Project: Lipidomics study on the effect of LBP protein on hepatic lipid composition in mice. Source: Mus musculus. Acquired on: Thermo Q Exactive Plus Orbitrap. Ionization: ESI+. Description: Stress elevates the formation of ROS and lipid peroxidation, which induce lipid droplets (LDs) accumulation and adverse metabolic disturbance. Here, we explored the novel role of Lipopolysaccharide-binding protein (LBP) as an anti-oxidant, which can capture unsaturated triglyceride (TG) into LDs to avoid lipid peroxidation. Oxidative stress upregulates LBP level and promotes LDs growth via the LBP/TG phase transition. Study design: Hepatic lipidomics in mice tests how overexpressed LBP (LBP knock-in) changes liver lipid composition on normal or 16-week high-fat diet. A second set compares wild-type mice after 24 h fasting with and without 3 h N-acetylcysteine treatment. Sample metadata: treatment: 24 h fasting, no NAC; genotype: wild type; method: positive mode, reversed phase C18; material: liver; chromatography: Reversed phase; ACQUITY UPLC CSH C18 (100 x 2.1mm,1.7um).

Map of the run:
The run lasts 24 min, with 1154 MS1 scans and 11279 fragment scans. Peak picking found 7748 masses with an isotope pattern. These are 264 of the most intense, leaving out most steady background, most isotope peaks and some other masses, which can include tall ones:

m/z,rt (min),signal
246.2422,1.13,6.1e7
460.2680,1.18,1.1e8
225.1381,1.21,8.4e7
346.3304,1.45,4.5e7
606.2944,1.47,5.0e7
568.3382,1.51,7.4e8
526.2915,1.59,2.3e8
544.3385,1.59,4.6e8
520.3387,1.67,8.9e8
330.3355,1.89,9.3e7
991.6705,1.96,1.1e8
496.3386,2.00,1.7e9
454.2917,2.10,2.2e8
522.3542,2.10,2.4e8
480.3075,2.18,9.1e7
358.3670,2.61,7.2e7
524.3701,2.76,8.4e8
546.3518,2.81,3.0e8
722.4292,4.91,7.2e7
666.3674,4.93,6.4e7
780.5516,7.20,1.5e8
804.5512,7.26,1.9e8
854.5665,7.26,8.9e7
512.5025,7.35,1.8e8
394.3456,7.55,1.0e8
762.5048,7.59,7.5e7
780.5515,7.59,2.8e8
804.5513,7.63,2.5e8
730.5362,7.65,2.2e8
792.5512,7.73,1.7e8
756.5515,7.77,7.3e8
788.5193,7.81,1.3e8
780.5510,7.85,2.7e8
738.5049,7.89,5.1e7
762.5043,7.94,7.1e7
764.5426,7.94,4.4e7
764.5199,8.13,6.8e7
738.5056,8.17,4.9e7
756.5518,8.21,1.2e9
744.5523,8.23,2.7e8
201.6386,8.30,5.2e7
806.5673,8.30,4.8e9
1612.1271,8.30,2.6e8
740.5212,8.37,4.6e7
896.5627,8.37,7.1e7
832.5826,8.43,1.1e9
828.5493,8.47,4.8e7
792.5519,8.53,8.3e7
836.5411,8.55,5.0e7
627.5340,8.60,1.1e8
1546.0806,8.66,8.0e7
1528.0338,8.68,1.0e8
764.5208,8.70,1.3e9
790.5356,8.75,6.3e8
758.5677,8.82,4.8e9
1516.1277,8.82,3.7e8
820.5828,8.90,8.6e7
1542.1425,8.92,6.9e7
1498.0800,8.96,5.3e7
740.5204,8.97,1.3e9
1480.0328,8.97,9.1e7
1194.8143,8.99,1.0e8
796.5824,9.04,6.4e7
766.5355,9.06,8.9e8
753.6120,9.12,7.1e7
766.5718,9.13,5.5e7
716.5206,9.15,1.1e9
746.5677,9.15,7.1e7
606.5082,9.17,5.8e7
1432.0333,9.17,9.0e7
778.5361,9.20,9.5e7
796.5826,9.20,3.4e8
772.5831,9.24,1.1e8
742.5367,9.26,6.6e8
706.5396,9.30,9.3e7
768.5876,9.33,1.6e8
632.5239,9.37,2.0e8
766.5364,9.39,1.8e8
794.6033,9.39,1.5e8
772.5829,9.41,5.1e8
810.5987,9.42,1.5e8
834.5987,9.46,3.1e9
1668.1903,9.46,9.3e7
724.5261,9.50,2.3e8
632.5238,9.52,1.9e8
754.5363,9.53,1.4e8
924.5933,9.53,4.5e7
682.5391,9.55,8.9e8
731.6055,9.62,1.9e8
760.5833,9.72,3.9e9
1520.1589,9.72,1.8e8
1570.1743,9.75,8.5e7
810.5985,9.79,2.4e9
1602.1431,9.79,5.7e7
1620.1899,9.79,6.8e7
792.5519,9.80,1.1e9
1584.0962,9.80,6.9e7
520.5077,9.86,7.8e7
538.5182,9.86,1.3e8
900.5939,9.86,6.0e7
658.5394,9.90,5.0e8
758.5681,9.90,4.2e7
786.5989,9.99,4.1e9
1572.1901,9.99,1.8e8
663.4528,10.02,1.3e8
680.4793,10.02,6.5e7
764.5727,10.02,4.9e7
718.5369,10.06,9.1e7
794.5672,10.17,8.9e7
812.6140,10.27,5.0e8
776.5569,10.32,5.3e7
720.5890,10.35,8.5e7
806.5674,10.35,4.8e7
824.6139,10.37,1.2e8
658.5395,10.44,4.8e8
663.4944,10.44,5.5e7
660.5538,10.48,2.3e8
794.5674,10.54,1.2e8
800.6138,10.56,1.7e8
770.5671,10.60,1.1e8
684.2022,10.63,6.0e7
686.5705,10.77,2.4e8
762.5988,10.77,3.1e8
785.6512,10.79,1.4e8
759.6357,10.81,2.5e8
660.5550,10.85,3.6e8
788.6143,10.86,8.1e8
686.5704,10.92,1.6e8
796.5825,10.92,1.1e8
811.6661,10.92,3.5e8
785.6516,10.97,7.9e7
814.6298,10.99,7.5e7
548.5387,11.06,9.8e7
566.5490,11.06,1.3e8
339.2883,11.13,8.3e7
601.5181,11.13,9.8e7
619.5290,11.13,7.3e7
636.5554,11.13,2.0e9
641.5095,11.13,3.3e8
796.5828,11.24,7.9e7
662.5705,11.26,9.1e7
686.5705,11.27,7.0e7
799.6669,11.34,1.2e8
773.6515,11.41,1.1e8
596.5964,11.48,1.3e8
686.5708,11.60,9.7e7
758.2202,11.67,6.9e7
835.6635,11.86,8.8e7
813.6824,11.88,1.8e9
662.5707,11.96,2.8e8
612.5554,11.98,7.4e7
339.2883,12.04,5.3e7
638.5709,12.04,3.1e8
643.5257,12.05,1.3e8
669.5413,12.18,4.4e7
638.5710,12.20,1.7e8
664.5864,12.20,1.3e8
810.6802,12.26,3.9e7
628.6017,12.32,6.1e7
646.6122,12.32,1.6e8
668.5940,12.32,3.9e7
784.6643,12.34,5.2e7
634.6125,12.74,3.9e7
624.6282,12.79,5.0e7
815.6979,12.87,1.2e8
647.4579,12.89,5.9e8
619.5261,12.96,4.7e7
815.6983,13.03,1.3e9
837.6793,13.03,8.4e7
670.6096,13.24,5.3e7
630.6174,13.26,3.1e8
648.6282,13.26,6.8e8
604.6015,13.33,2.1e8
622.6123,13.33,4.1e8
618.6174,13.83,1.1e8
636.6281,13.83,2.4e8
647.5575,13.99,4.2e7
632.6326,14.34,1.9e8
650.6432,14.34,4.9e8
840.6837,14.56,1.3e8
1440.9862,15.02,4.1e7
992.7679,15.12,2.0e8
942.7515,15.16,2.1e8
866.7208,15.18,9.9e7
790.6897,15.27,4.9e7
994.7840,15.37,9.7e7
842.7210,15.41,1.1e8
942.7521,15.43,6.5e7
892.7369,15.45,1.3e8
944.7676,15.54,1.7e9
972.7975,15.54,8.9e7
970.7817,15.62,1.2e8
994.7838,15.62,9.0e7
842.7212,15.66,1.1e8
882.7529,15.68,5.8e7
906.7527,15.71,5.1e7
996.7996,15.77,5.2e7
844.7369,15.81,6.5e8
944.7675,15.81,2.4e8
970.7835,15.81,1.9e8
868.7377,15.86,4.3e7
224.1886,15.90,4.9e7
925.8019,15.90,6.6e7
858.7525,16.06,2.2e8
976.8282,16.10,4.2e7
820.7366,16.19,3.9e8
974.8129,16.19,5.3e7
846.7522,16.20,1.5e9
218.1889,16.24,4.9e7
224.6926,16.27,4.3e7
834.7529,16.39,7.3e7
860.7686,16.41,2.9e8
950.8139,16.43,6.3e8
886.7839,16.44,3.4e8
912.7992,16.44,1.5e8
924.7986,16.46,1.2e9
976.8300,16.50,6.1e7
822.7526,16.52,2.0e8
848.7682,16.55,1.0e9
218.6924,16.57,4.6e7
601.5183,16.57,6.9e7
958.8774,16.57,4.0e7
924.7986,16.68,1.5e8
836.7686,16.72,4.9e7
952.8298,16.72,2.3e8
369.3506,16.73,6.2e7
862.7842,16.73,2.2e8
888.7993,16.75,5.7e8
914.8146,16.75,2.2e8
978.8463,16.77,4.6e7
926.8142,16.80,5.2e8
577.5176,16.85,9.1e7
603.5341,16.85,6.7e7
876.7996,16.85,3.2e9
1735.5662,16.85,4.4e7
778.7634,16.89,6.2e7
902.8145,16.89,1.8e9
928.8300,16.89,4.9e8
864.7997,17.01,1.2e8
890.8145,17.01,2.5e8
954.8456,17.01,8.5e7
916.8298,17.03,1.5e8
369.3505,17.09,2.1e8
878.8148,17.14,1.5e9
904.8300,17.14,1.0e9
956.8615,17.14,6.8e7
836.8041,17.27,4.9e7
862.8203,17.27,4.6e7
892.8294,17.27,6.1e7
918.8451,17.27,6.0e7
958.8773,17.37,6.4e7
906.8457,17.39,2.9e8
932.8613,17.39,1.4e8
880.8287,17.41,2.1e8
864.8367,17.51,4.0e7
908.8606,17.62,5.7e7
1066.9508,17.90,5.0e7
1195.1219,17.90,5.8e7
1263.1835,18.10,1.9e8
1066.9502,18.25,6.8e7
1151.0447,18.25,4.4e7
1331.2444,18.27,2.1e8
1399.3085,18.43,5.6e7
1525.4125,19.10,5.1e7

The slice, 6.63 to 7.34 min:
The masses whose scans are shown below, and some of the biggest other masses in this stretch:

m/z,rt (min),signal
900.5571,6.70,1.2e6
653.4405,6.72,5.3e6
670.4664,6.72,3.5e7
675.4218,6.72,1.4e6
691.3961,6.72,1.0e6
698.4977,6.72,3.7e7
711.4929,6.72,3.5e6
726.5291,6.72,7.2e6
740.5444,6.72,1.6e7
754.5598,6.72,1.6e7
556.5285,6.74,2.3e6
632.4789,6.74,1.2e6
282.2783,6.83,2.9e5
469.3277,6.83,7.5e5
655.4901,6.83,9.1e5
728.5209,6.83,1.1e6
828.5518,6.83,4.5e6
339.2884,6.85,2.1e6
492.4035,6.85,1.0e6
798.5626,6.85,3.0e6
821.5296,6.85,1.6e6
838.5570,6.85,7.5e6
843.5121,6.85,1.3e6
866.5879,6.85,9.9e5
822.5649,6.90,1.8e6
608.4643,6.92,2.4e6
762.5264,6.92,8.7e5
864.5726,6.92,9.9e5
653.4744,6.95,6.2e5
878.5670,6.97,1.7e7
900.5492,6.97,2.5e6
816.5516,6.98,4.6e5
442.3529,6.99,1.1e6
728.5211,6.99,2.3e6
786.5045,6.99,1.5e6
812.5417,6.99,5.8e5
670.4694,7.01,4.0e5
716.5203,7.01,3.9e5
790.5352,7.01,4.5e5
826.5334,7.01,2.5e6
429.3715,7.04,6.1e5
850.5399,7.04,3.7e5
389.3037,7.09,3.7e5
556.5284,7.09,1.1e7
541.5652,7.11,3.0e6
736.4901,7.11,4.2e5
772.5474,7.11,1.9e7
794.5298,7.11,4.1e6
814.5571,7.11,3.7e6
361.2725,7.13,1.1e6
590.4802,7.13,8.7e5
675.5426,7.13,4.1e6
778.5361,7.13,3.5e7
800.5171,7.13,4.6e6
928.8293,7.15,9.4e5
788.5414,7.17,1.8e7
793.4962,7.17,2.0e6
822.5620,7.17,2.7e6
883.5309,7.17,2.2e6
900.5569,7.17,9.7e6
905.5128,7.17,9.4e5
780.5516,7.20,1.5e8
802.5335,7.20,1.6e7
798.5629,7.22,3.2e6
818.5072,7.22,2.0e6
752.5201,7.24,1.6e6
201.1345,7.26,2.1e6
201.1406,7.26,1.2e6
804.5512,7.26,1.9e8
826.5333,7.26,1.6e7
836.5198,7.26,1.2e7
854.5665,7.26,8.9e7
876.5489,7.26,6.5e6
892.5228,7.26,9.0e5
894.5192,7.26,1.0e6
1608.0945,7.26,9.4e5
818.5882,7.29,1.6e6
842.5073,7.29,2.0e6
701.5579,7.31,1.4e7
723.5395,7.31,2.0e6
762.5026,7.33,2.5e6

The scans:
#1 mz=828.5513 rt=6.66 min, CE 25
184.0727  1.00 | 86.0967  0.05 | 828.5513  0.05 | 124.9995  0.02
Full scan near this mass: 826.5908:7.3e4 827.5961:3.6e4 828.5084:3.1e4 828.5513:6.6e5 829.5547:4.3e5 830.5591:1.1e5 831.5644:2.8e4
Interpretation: Probably PC 40:9, C48H78NO8P, as [M+H]+. (p = 0.88).
Peaks:
- m/z 86.0967 C5H12N+
- m/z 184.0727 C5H15NO4P+
- m/z 828.5513 C48H79NO8P+ (precursor)

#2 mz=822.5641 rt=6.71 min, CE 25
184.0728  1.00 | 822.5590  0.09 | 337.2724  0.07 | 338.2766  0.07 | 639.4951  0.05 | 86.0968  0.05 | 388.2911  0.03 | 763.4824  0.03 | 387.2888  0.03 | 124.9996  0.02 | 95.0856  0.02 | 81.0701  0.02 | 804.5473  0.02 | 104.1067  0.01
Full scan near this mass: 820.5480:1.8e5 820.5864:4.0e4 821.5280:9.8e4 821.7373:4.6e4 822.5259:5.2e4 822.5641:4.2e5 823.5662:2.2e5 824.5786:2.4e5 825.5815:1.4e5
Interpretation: C46H81NO9P+; most likely C46H80NO9P as [M+H]+. No structure assigned. (p = 0.86). Class: Glycerophospholipids.
Peaks:
- m/z 86.0968 C5H12N+
- m/z 184.0728 C5H15NO4P+
- m/z 639.4951 C34H72O8P+
- m/z 822.5590 C46H81NO9P+ (precursor)

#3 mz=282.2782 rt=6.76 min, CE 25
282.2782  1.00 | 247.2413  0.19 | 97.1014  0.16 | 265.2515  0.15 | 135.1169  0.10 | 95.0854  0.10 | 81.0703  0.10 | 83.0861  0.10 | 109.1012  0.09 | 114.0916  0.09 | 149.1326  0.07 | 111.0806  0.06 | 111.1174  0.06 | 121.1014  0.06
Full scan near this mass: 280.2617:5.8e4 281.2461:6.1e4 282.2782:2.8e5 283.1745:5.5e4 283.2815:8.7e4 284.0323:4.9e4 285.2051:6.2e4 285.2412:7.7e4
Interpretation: A weak lead: FA 18:1 amide, C18H35NO, [M+H]+. (p = 0.55).
Peaks:
- m/z 81.0703 C6H9+
- m/z 83.0861 C6H11+
- m/z 95.0854 C7H11+
- m/z 97.1014 C7H13+
- m/z 109.1012 C8H13+
- m/z 111.0806 C7H11O+
- m/z 111.1174 C8H15+
- m/z 114.0916 C6H12NO+
- m/z 121.1014 C9H13+
- m/z 135.1169 C10H15+
- m/z 149.1326 C11H17+
- m/z 247.2413 C18H31+ (loss of H2O + NH3)
- m/z 282.2782 C18H36NO+ (precursor)

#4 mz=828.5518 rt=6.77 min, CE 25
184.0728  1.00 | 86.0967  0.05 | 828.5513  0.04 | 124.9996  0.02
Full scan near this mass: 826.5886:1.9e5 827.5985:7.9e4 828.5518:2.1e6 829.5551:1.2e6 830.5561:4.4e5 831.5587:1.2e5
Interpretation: Probably PC 40:9, C48H78NO8P, as [M+H]+. (p = 0.88).
Peaks:
- m/z 86.0967 C5H12N+
- m/z 184.0728 C5H15NO4P+
- m/z 828.5513 C48H79NO8P+ (precursor)

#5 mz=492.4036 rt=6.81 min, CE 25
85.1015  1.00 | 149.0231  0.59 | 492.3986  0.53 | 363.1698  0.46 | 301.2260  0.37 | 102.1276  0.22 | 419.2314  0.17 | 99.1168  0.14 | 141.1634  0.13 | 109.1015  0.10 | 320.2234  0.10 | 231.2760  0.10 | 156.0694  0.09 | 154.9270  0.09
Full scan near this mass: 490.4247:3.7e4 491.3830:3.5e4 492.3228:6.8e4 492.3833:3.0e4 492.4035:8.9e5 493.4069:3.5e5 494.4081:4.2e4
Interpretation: Small ions: 141.1634 C10H21+, 109.1015 C8H13+, 102.1276 C6H16N+, 99.1168 C7H15+, 85.1015 C6H13+.

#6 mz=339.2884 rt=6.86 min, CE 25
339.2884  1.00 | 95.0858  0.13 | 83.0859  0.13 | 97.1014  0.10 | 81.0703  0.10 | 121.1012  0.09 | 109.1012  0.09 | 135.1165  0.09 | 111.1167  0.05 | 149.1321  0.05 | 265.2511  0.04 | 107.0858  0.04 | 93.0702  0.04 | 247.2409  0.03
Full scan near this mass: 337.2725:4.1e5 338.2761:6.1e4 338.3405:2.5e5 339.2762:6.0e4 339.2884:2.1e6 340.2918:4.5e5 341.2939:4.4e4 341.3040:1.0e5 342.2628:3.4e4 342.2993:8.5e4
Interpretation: Composition C21H39O3+; not identified further. (p = 1.00). Class: Glycerolipids.
Peaks:
- m/z 81.0703 C6H9+
- m/z 83.0859 C6H11+
- m/z 93.0702 C7H9+
- m/z 95.0858 C7H11+
- m/z 97.1014 C7H13+
- m/z 107.0858 C8H11+
- m/z 109.1012 C8H13+
- m/z 111.1167 C8H15+
- m/z 121.1012 C9H13+
- m/z 135.1165 C10H15+
- m/z 149.1321 C11H17+
- m/z 339.2884 C21H39O3+ (precursor)

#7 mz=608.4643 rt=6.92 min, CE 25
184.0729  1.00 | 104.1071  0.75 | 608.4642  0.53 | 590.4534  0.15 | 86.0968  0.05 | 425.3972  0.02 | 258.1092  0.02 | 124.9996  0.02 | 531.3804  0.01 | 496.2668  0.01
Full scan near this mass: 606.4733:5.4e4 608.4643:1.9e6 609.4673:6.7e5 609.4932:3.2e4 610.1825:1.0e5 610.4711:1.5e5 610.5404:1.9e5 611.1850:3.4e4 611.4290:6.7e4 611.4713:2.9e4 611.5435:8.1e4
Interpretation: Level 3: LPC 24:0 | C32H66NO7P | [M+H]+.
Peaks:
- m/z 86.0968 C5H12N+
- m/z 104.1071 C5H14NO+
- m/z 184.0729 C5H15NO4P+
- m/z 590.4534 C32H65NO6P+ (loss of H2O)
- m/z 608.4642 C32H67NO7P+ (precursor)

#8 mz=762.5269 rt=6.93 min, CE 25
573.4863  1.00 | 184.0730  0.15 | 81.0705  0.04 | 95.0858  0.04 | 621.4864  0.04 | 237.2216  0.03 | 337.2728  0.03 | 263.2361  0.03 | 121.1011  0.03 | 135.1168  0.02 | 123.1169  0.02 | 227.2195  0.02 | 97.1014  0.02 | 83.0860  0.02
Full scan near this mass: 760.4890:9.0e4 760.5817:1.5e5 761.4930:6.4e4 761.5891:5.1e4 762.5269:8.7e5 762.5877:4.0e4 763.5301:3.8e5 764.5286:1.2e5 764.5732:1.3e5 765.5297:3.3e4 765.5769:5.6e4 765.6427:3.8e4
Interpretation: PG 34:3, C40H73O10P, [M+NH4]+; phosphatidylglycerol (or its isomer BMP) by its class-specific fragments. Sum composition; the individual chains are not resolved.
Peaks:
- m/z 81.0705 C6H9+
- m/z 95.0858 C7H11+
- m/z 573.4863 C37H65O4+

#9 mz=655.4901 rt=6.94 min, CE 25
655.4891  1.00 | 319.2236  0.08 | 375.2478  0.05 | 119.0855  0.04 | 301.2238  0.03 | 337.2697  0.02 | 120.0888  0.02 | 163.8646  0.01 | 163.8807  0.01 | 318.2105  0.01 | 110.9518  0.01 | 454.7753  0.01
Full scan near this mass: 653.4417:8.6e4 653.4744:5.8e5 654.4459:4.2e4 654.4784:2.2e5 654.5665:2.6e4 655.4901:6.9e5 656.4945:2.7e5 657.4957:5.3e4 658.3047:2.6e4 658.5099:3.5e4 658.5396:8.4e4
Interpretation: Ion formula probably C39H68NaO6+. This ion alone may not settle the call.

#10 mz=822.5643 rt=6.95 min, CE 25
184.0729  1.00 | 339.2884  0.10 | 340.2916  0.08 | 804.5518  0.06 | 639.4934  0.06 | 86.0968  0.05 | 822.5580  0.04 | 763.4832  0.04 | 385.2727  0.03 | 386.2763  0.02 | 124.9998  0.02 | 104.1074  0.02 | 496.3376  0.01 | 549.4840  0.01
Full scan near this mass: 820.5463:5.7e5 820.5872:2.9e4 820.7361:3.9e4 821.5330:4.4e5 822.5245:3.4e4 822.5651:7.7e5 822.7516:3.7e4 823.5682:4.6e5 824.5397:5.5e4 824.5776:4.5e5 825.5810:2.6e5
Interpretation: Probably PC 38:6;O, C46H80NO9P, as [M+H]+. (p = 0.86).
Peaks:
- m/z 86.0968 C5H12N+
- m/z 184.0729 C5H15NO4P+
- m/z 339.2884 C21H39O3+
- m/z 804.5518 C46H79NO8P+ (loss of H2O)
- m/z 822.5580 C46H81NO9P+ (precursor)

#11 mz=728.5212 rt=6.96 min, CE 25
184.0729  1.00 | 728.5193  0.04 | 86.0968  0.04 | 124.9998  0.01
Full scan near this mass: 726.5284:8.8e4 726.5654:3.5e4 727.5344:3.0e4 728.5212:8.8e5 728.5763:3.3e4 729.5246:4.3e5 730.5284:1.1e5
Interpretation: [M+H]+ of PC 32:3, C40H74NO8P. (p = 0.97).
Peaks:
- m/z 184.0729 C5H15NO4P+
- m/z 728.5193 C40H75NO8P+ (precursor)

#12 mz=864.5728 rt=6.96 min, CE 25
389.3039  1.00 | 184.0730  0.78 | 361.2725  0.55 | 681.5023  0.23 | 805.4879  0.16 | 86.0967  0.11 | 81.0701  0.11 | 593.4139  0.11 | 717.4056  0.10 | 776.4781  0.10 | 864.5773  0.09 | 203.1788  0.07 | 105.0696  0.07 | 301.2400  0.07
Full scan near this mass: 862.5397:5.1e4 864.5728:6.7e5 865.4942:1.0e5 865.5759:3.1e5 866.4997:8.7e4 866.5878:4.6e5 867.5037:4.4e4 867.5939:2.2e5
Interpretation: C48H83NO10P+; most likely C48H82NO10P as [M+H]+. No structure assigned. (p = 0.94).
Peaks:
- m/z 81.0701 C6H9+
- m/z 86.0967 C5H12N+
- m/z 105.0696 C8H9+
- m/z 184.0730 C5H15NO4P+
- m/z 203.1788 C15H23+
- m/z 389.3039 C25H41O3+
- m/z 681.5023 C43H70O4P+
- m/z 864.5773 C48H83NO10P+ (precursor)

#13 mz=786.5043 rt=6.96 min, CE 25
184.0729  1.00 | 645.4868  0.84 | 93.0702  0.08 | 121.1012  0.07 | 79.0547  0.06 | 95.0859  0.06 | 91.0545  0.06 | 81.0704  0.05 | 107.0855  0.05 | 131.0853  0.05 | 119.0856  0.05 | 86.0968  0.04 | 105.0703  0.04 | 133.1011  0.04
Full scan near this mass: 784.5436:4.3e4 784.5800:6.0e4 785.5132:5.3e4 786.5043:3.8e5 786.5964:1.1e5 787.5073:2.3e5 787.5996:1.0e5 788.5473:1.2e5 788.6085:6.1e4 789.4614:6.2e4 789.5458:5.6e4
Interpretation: Composition C45H73NO8P+; not identified further. (p = 1.00).
Peaks:
- m/z 79.0547 C6H7+
- m/z 81.0704 C6H9+
- m/z 86.0968 C5H12N+
- m/z 91.0545 C7H7+
- m/z 93.0702 C7H9+
- m/z 95.0859 C7H11+
- m/z 107.0855 C8H11+
- m/z 119.0856 C9H11+
- m/z 121.1012 C9H13+
- m/z 131.0853 C10H11+
- m/z 184.0729 C5H15NO4P+

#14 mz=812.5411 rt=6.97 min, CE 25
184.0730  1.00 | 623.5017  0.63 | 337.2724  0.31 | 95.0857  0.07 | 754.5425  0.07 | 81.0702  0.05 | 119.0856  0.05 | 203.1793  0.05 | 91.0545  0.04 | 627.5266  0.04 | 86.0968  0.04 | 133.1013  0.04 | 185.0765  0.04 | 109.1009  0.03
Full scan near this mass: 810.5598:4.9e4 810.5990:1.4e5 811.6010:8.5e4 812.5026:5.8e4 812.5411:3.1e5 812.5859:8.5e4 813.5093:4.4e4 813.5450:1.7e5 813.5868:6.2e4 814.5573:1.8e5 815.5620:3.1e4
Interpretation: Composition C44H79NO10P+; not identified further. (p = 0.92).
Peaks:
- m/z 81.0702 C6H9+
- m/z 91.0545 C7H7+
- m/z 95.0857 C7H11+
- m/z 119.0856 C9H11+
- m/z 133.1013 C10H13+
- m/z 184.0730 C5H15NO4P+
- m/z 203.1793 C15H23+
- m/z 754.5425 C42H77NO8P+ (loss of C2H2O2)

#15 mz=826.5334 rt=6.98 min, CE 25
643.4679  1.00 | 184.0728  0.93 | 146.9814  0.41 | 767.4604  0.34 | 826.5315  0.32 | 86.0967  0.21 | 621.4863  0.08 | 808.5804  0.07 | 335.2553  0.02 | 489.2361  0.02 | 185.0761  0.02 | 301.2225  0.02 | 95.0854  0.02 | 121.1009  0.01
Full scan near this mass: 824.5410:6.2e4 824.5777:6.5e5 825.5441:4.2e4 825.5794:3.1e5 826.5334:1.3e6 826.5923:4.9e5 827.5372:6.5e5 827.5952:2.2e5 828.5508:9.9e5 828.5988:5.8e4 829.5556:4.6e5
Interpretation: Composition C46H78NNaO8P+; not identified further. (p = 0.97). Class: Glycerophospholipids. This scan alone may not settle the call.
Peaks:
- m/z 86.0967 C5H12N+
- m/z 146.9814 C2H5NaO4P+
- m/z 767.4604 C43H69NaO8P+ (loss of C3H9N)
- m/z 826.5315 C46H78NNaO8P+ (precursor)

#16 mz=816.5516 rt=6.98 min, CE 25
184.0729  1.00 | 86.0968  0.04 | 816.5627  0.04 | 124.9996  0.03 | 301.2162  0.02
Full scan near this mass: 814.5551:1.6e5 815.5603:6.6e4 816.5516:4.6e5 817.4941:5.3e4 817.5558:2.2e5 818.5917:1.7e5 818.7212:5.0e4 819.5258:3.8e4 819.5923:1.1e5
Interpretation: Ion formula probably C47H79NO8P+.
Peaks:
- m/z 86.0968 C5H12N+
- m/z 184.0729 C5H15NO4P+
- m/z 816.5627 C47H79NO8P+ (precursor)

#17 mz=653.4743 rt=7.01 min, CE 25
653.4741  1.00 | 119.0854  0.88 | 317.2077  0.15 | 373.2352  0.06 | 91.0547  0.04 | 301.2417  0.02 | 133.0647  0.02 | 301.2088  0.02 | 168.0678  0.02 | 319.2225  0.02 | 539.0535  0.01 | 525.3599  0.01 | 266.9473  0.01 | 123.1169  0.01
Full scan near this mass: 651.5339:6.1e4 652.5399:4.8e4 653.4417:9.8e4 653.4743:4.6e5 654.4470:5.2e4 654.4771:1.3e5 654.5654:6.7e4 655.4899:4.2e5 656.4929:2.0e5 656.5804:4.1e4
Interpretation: C39H66NaO6+; most likely C39H66O6 as [M+Na]+. No structure assigned. This scan alone may not settle the call. (p = 0.82).
Peaks:
- m/z 91.0547 C7H7+
- m/z 119.0854 C9H11+
- m/z 317.2077 C18H30NaO3+
- m/z 373.2352 C21H34NaO4+
- m/z 653.4741 C39H66NaO6+ (precursor)

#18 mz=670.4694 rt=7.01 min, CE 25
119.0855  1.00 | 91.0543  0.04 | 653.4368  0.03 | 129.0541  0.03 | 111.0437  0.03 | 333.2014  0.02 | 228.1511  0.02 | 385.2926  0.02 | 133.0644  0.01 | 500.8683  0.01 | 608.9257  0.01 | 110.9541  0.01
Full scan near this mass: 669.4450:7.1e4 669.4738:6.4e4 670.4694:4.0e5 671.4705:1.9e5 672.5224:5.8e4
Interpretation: Ion formula probably C40H64NO7+. (p = 0.77).
Peaks:
- m/z 91.0543 C7H7+
- m/z 119.0855 C9H11+

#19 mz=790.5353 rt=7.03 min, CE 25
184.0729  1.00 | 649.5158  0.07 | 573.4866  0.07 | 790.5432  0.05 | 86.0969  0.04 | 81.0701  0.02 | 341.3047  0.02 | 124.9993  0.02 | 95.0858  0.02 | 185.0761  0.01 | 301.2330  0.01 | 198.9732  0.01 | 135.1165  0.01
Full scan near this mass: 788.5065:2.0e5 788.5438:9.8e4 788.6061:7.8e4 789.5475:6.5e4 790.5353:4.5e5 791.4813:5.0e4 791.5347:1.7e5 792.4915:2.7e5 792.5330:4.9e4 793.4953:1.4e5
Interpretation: Composition C45H77NO8P+; not identified further. (p = 1.00). Class: Glycerophospholipids.
Peaks:
- m/z 86.0969 C5H12N+
- m/z 184.0729 C5H15NO4P+
- m/z 573.4866 C37H65O4+
- m/z 790.5432 C45H77NO8P+ (precursor)

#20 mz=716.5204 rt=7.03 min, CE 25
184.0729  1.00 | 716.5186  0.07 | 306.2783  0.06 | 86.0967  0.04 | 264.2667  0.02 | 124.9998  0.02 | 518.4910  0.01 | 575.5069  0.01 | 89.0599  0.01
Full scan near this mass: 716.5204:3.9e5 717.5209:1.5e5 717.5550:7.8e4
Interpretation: Composition C39H75NO8P+; not identified further. (p = 0.97).
Peaks:
- m/z 86.0967 C5H12N+
- m/z 184.0729 C5H15NO4P+
- m/z 306.2783 C20H36NO+
- m/z 716.5186 C39H75NO8P+ (precursor)

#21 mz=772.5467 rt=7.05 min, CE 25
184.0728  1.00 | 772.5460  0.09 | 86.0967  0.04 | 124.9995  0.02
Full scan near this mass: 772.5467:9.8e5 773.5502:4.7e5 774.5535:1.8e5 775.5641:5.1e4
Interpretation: Probably PC 34:3;O, C42H78NO9P, as [M+H]+. (p = 0.87).
Peaks:
- m/z 86.0967 C5H12N+
- m/z 184.0728 C5H15NO4P+
- m/z 772.5460 C42H79NO9P+ (precursor)

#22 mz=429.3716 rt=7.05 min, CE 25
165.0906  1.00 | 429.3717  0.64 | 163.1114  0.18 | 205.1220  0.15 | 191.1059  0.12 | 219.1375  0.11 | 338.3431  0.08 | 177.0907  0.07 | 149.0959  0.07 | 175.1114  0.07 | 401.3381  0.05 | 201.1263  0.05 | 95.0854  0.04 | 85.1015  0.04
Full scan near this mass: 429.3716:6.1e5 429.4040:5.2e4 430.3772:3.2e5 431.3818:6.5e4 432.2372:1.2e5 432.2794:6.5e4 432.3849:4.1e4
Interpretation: Composition C29H49O2+; not identified further. (p = 0.99).
Peaks:
- m/z 95.0854 C7H11+
- m/z 149.0959 C10H13O+
- m/z 163.1114 C11H15O+
- m/z 165.0906 C10H13O2+
- m/z 175.1114 C12H15O+
- m/z 177.0907 C11H13O2+
- m/z 205.1220 C13H17O2+
- m/z 219.1375 C14H19O2+
- m/z 429.3717 C29H49O2+ (precursor)

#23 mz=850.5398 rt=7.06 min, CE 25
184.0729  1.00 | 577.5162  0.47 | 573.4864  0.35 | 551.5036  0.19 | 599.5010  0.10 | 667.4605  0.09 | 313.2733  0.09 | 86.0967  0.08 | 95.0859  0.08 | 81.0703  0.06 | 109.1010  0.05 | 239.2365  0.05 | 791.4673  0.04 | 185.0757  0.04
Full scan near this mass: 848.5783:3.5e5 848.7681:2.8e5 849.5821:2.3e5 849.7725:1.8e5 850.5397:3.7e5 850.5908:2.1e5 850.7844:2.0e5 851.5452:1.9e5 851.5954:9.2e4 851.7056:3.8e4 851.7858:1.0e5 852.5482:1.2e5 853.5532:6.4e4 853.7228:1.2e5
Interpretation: Ion formula probably C43H81NO13P+. This ion alone may not settle the call. (p = 0.74) The spectrum may be mixed.
Peaks:
- m/z 81.0703 C6H9+
- m/z 95.0859 C7H11+
- m/z 109.1010 C8H13+
- m/z 184.0729 C5H15NO4P+
- m/z 239.2365 C16H31O+
- m/z 313.2733 C19H37O3+
- m/z 551.5036 C35H67O4+
- m/z 573.4864 C37H65O4+
- m/z 667.4605 C41H63O7+

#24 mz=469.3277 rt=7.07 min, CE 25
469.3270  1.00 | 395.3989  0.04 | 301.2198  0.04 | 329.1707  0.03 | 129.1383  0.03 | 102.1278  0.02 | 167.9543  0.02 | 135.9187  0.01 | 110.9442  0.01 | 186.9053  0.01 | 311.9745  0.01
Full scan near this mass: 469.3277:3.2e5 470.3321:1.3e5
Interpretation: Composition C28H46NaO4+; not identified further. This ion alone may not settle the call.

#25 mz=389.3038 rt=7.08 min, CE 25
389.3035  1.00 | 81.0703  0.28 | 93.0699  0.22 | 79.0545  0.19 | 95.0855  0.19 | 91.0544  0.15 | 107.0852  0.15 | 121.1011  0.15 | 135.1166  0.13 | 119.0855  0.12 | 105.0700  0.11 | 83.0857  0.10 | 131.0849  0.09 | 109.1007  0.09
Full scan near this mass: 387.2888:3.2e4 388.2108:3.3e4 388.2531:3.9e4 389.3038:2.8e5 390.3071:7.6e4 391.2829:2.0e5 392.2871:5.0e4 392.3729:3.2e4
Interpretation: Composition C25H41O3+; not identified further. (p = 1.00).
Peaks:
- m/z 79.0545 C6H7+
- m/z 81.0703 C6H9+
- m/z 83.0857 C6H11+
- m/z 91.0544 C7H7+
- m/z 93.0699 C7H9+
- m/z 95.0855 C7H11+
- m/z 105.0700 C8H9+
- m/z 107.0852 C8H11+
- m/z 109.1007 C8H13+
- m/z 119.0855 C9H11+
- m/z 121.1011 C9H13+
- m/z 131.0849 C10H11+
- m/z 135.1166 C10H15+
- m/z 389.3035 C25H41O3+ (precursor)

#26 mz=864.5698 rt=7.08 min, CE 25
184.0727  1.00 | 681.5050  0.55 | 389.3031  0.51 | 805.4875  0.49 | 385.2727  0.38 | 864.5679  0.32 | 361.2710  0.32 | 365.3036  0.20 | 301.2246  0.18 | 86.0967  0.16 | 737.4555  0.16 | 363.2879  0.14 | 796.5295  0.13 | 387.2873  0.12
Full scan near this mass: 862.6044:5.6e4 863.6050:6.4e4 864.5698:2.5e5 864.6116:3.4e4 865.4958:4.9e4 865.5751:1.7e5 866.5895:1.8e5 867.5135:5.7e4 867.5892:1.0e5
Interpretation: C48H83NO10P+; most likely C48H82NO10P as [M+H]+. No structure assigned. (p = 0.88).
Peaks:
- m/z 86.0967 C5H12N+
- m/z 184.0727 C5H15NO4P+
- m/z 796.5295 C47H75NO7P+
- m/z 864.5679 C48H83NO10P+ (precursor)

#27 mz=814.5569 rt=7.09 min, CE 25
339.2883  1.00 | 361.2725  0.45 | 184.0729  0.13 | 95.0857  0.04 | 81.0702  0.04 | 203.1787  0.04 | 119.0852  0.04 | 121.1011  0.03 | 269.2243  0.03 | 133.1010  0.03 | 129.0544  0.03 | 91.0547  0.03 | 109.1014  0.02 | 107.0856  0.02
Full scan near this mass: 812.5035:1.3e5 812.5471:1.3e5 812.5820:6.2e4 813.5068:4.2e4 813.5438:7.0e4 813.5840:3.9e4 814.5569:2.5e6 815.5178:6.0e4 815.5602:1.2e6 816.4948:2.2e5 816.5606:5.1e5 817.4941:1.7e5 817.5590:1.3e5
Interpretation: Ion formula probably C44H81NO10P+.
Peaks:
- m/z 81.0702 C6H9+
- m/z 95.0857 C7H11+
- m/z 184.0729 C5H15NO4P+
- m/z 339.2883 C21H39O3+

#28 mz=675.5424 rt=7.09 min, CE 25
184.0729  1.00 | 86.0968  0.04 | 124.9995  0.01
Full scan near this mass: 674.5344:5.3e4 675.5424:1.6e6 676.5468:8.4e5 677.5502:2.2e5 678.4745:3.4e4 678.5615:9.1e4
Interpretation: C37H76N2O6P+; most likely C37H75N2O6P as [M+H]+. No structure assigned. (p = 0.96).
Peaks:
- m/z 184.0729 C5H15NO4P+

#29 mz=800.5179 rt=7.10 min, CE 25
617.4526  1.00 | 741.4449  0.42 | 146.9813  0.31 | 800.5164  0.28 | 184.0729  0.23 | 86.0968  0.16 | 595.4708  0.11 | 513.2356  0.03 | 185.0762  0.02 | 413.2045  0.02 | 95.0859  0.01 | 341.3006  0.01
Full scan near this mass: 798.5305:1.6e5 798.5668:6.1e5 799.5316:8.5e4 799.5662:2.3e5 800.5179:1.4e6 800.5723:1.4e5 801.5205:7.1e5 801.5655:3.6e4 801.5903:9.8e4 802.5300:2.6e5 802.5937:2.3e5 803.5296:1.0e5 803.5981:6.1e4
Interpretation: C44H76NNaO8P+; most likely C44H76NO8P as [M+Na]+. No structure assigned. (p = 0.92).
Peaks:
- m/z 86.0968 C5H12N+
- m/z 146.9813 C2H5NaO4P+
- m/z 741.4449 C41H67NaO8P+ (loss of C3H9N)
- m/z 800.5164 C44H76NNaO8P+ (precursor)

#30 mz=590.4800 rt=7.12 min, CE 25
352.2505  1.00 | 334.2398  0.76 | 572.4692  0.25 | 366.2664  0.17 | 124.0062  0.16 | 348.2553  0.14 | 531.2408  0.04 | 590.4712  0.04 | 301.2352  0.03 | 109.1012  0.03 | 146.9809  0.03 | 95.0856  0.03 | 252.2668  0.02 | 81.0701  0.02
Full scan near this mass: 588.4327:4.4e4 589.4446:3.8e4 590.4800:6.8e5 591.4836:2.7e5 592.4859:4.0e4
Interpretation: C33H68NO5S+; most likely C33H67NO5S as [M+H]+. No structure assigned. (p = 0.96).
Peaks:
- m/z 124.0062 C2H6NO3S+
- m/z 352.2505 C17H38NO4S+
- m/z 366.2664 C18H40NO4S+
- m/z 572.4692 C33H66NO4S+ (loss of H2O)
Candidates for C33H67NO5S [M+H]+, with the chance of each:
- 2-(hexadecanoylamino)-3-hydroxyheptadecane-1-sulfonic acid, CCCCCCCCCCCCCCCC(=O)NC(CS(=O)(=O)O)C(O)CCCCCCCCCCCCCC (0.13)
- CC(C)CCCCCCCCCCCCC(=O)NC(CS(=O)(=O)O)C(O)CCCCCCCCCCCC(C)C (in silico) (0.03)
- not listed (0.84)

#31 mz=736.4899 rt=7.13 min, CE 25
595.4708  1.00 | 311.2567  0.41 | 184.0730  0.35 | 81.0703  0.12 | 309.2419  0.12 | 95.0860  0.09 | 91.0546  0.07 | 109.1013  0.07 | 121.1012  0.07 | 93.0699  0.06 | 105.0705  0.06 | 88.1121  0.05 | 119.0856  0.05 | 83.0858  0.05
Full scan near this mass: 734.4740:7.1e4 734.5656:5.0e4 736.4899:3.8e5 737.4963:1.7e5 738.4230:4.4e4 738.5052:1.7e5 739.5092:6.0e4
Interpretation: Composition C41H71NO8P+; not identified further.

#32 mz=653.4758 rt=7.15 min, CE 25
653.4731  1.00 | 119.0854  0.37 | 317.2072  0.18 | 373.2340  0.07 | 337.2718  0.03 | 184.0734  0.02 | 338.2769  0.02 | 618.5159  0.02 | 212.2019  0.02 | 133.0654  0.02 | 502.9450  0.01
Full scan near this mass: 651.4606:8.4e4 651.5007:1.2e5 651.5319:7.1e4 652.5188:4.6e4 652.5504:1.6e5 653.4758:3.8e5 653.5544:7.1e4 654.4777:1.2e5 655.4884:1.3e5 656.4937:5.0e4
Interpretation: C39H66NaO6+; most likely C39H66O6 as [M+Na]+. No structure assigned. This scan alone may not settle the call. (p = 0.82).
Peaks:
- m/z 119.0854 C9H11+
- m/z 133.0654 C9H9O+
- m/z 337.2718 C19H38NaO3+
- m/z 373.2340 C21H34NaO4+
- m/z 653.4731 C39H66NaO6+ (precursor)

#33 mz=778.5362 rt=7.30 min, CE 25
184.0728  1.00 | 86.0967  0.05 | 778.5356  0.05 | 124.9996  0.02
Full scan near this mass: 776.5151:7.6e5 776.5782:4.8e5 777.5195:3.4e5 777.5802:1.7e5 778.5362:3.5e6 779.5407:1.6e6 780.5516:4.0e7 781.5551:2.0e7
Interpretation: This mass peaks at the same time as that of scan 29, and the two masses fit one molecule, C44H76NO8P, as [M+Na]+ there and [M+H]+ here. The ion is then C44H77NO8P+.
Peaks:
- m/z 86.0967 C5H12N+
- m/z 184.0728 C5H15NO4P+
- m/z 778.5356 C44H77NO8P+ (precursor)

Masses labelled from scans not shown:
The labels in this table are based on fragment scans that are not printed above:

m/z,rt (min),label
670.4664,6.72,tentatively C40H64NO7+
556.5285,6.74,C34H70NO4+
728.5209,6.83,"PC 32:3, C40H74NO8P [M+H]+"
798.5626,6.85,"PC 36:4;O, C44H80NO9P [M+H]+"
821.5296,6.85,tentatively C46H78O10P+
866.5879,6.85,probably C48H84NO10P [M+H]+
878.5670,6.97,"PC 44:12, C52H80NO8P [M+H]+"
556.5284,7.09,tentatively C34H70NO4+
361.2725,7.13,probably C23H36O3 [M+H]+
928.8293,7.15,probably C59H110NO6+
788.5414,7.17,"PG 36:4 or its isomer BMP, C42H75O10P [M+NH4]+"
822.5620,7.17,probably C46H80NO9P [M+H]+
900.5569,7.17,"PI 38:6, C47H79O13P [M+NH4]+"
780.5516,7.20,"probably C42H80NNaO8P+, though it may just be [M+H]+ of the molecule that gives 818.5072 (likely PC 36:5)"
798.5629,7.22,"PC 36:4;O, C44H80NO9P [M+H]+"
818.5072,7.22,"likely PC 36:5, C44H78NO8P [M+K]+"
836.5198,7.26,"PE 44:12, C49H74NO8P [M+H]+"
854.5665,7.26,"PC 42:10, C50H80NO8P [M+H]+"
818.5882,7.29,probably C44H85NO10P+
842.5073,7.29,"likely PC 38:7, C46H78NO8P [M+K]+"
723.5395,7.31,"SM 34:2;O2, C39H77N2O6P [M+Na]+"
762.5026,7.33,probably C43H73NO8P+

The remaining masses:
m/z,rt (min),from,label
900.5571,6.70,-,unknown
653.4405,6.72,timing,probably [M+H]+ of the molecule that gives 670.4664 (tentatively C40H60O7)
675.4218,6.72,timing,probably [M+Na]+ of the molecule that gives 670.4664 (tentatively C40H60O7)
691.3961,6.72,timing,probably [M+K]+ of the molecule that gives 670.4664 (tentatively C40H60O7)
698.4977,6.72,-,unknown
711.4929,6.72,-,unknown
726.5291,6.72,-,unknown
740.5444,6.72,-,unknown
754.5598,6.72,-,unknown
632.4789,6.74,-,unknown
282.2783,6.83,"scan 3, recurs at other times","tentatively FA 18:1 amide, C18H35NO [M+H]+, usually a lab contaminant (perhaps background, or a peak's tail)"
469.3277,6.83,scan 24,probably C28H46NaO4+
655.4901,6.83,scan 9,tentatively C39H68NaO6+
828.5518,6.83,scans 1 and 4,"likely PC 40:9, C48H78NO8P [M+H]+"
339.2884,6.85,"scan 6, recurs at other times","C21H39O3+ (perhaps background, or a peak's tail)"
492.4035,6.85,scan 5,unknown
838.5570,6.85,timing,probably [M+NH4]+ of the molecule that gives 821.5296 (tentatively C46H77O10P)
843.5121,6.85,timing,probably [M+Na]+ of the molecule that gives 821.5296 (tentatively C46H77O10P)
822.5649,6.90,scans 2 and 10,"likely PC 38:6;O, C46H80NO9P [M+H]+"
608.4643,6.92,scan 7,"LPC 24:0, C32H66NO7P [M+H]+"
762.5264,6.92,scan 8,"PG 34:3 or its isomer BMP, C40H73O10P [M+NH4]+"
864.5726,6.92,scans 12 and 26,probably C48H82NO10P [M+H]+
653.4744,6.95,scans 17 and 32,probably C39H66O6 [M+Na]+
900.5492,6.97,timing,probably [M+Na]+ of the molecule that gives 878.5670 (PC 44:12)
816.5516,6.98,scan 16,tentatively C47H79NO8P+
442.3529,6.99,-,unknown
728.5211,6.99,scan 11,"PC 32:3, C40H74NO8P [M+H]+"
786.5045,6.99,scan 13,C45H73NO8P+
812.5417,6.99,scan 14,C44H79NO10P+
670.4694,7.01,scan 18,tentatively C40H64NO7+
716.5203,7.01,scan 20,C39H75NO8P+
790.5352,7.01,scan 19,C45H77NO8P+
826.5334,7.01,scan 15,probably C46H78NNaO8P+
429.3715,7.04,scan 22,C29H49O2+
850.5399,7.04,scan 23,tentatively C43H81NO13P+ (the spectrum may be mixed)
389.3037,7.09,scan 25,C25H41O3+
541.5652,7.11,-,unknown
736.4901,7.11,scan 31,probably C41H71NO8P+
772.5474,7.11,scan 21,"likely PC 34:3;O, C42H78NO9P [M+H]+"
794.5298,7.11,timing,probably [M+Na]+ of the molecule that gives 772.5474 (likely PC 34:3;O)
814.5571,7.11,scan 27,tentatively C44H81NO10P+
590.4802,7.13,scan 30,probably C33H67NO5S [M+H]+
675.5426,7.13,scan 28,probably C37H75N2O6P [M+H]+
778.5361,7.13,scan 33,probably C44H76NO8P [M+H]+
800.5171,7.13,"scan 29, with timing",probably [M+Na]+ of the molecule that gives 778.5361 (C44H76NO8P)
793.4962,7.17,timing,probably [M+Na]+ of the molecule that gives 788.5414 (PG 36:4 or its isomer BMP)
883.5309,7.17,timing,probably [M+H]+ of the molecule that gives 900.5569 (PI 38:6)
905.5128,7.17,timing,probably [M+Na]+ of the molecule that gives 900.5569 (PI 38:6)
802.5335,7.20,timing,probably [M+Na]+ of the molecule that gives 818.5072 (likely PC 36:5)
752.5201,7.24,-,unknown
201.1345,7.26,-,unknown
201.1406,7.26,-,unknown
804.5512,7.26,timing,probably [M+H]+ of the molecule that gives 842.5073 (likely PC 38:7)
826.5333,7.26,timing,probably [M+Na]+ of the molecule that gives 842.5073 (likely PC 38:7)
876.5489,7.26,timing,probably [M+Na]+ of the molecule that gives 854.5665 (PC 42:10)
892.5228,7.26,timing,probably [M+K]+ of the molecule that gives 854.5665 (PC 42:10)
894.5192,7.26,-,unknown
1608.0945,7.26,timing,probably [2M+H]+ of the molecule that gives 842.5073 (likely PC 38:7)
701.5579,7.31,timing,probably [M+H]+ of the molecule that gives 723.5395 (SM 34:2;O2)

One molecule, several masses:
- At 6.72 min, 4 masses probably come from one molecule, C40H60O7: 670.4664 [M+NH4]+, 653.4405 [M+H]+, 675.4218 [M+Na]+ and 691.3961 [M+K]+.
- At 6.85 min, 3 masses probably come from one molecule, C46H77O10P: 821.5296 [M+H]+, 843.5121 [M+Na]+ and 838.5570 [M+NH4]+.
- At 6.97 min, 2 masses probably come from one molecule, PC 44:12 (C52H80NO8P): 878.5670 [M+H]+ and 900.5492 [M+Na]+.
- At 7.11 min, 2 masses probably come from one molecule, likely PC 34:3;O (C42H78NO9P): 772.5474 [M+H]+ and 794.5298 [M+Na]+.
- At 7.13 min, 2 masses probably come from one molecule, C44H76NO8P: 778.5361 [M+H]+ and 800.5171 [M+Na]+.
- At 7.17 min, 2 masses probably come from one molecule, PG 36:4 or its isomer BMP (C42H75O10P): 788.5414 [M+NH4]+ and 793.4962 [M+Na]+.
- At 7.17 min, 3 masses probably come from one molecule, PI 38:6 (C47H79O13P): 900.5569 [M+NH4]+, 883.5309 [M+H]+ and 905.5128 [M+Na]+.
- At 7.22 min, 2 masses probably come from one molecule, likely PC 36:5 (C44H78NO8P): 818.5072 [M+K]+ and 802.5335 [M+Na]+.
- At 7.26 min, 3 masses probably come from one molecule, PC 42:10 (C50H80NO8P): 854.5665 [M+H]+, 876.5489 [M+Na]+ and 892.5228 [M+K]+.
- At 7.29 min, 4 masses probably come from one molecule, likely PC 38:7 (C46H78NO8P): 842.5073 [M+K]+, 804.5512 [M+H]+, 826.5333 [M+Na]+ and 1608.0945 [2M+H]+.
- At 7.31 min, 2 masses probably come from one molecule, SM 34:2;O2 (C39H77N2O6P): 723.5395 [M+Na]+ and 701.5579 [M+H]+.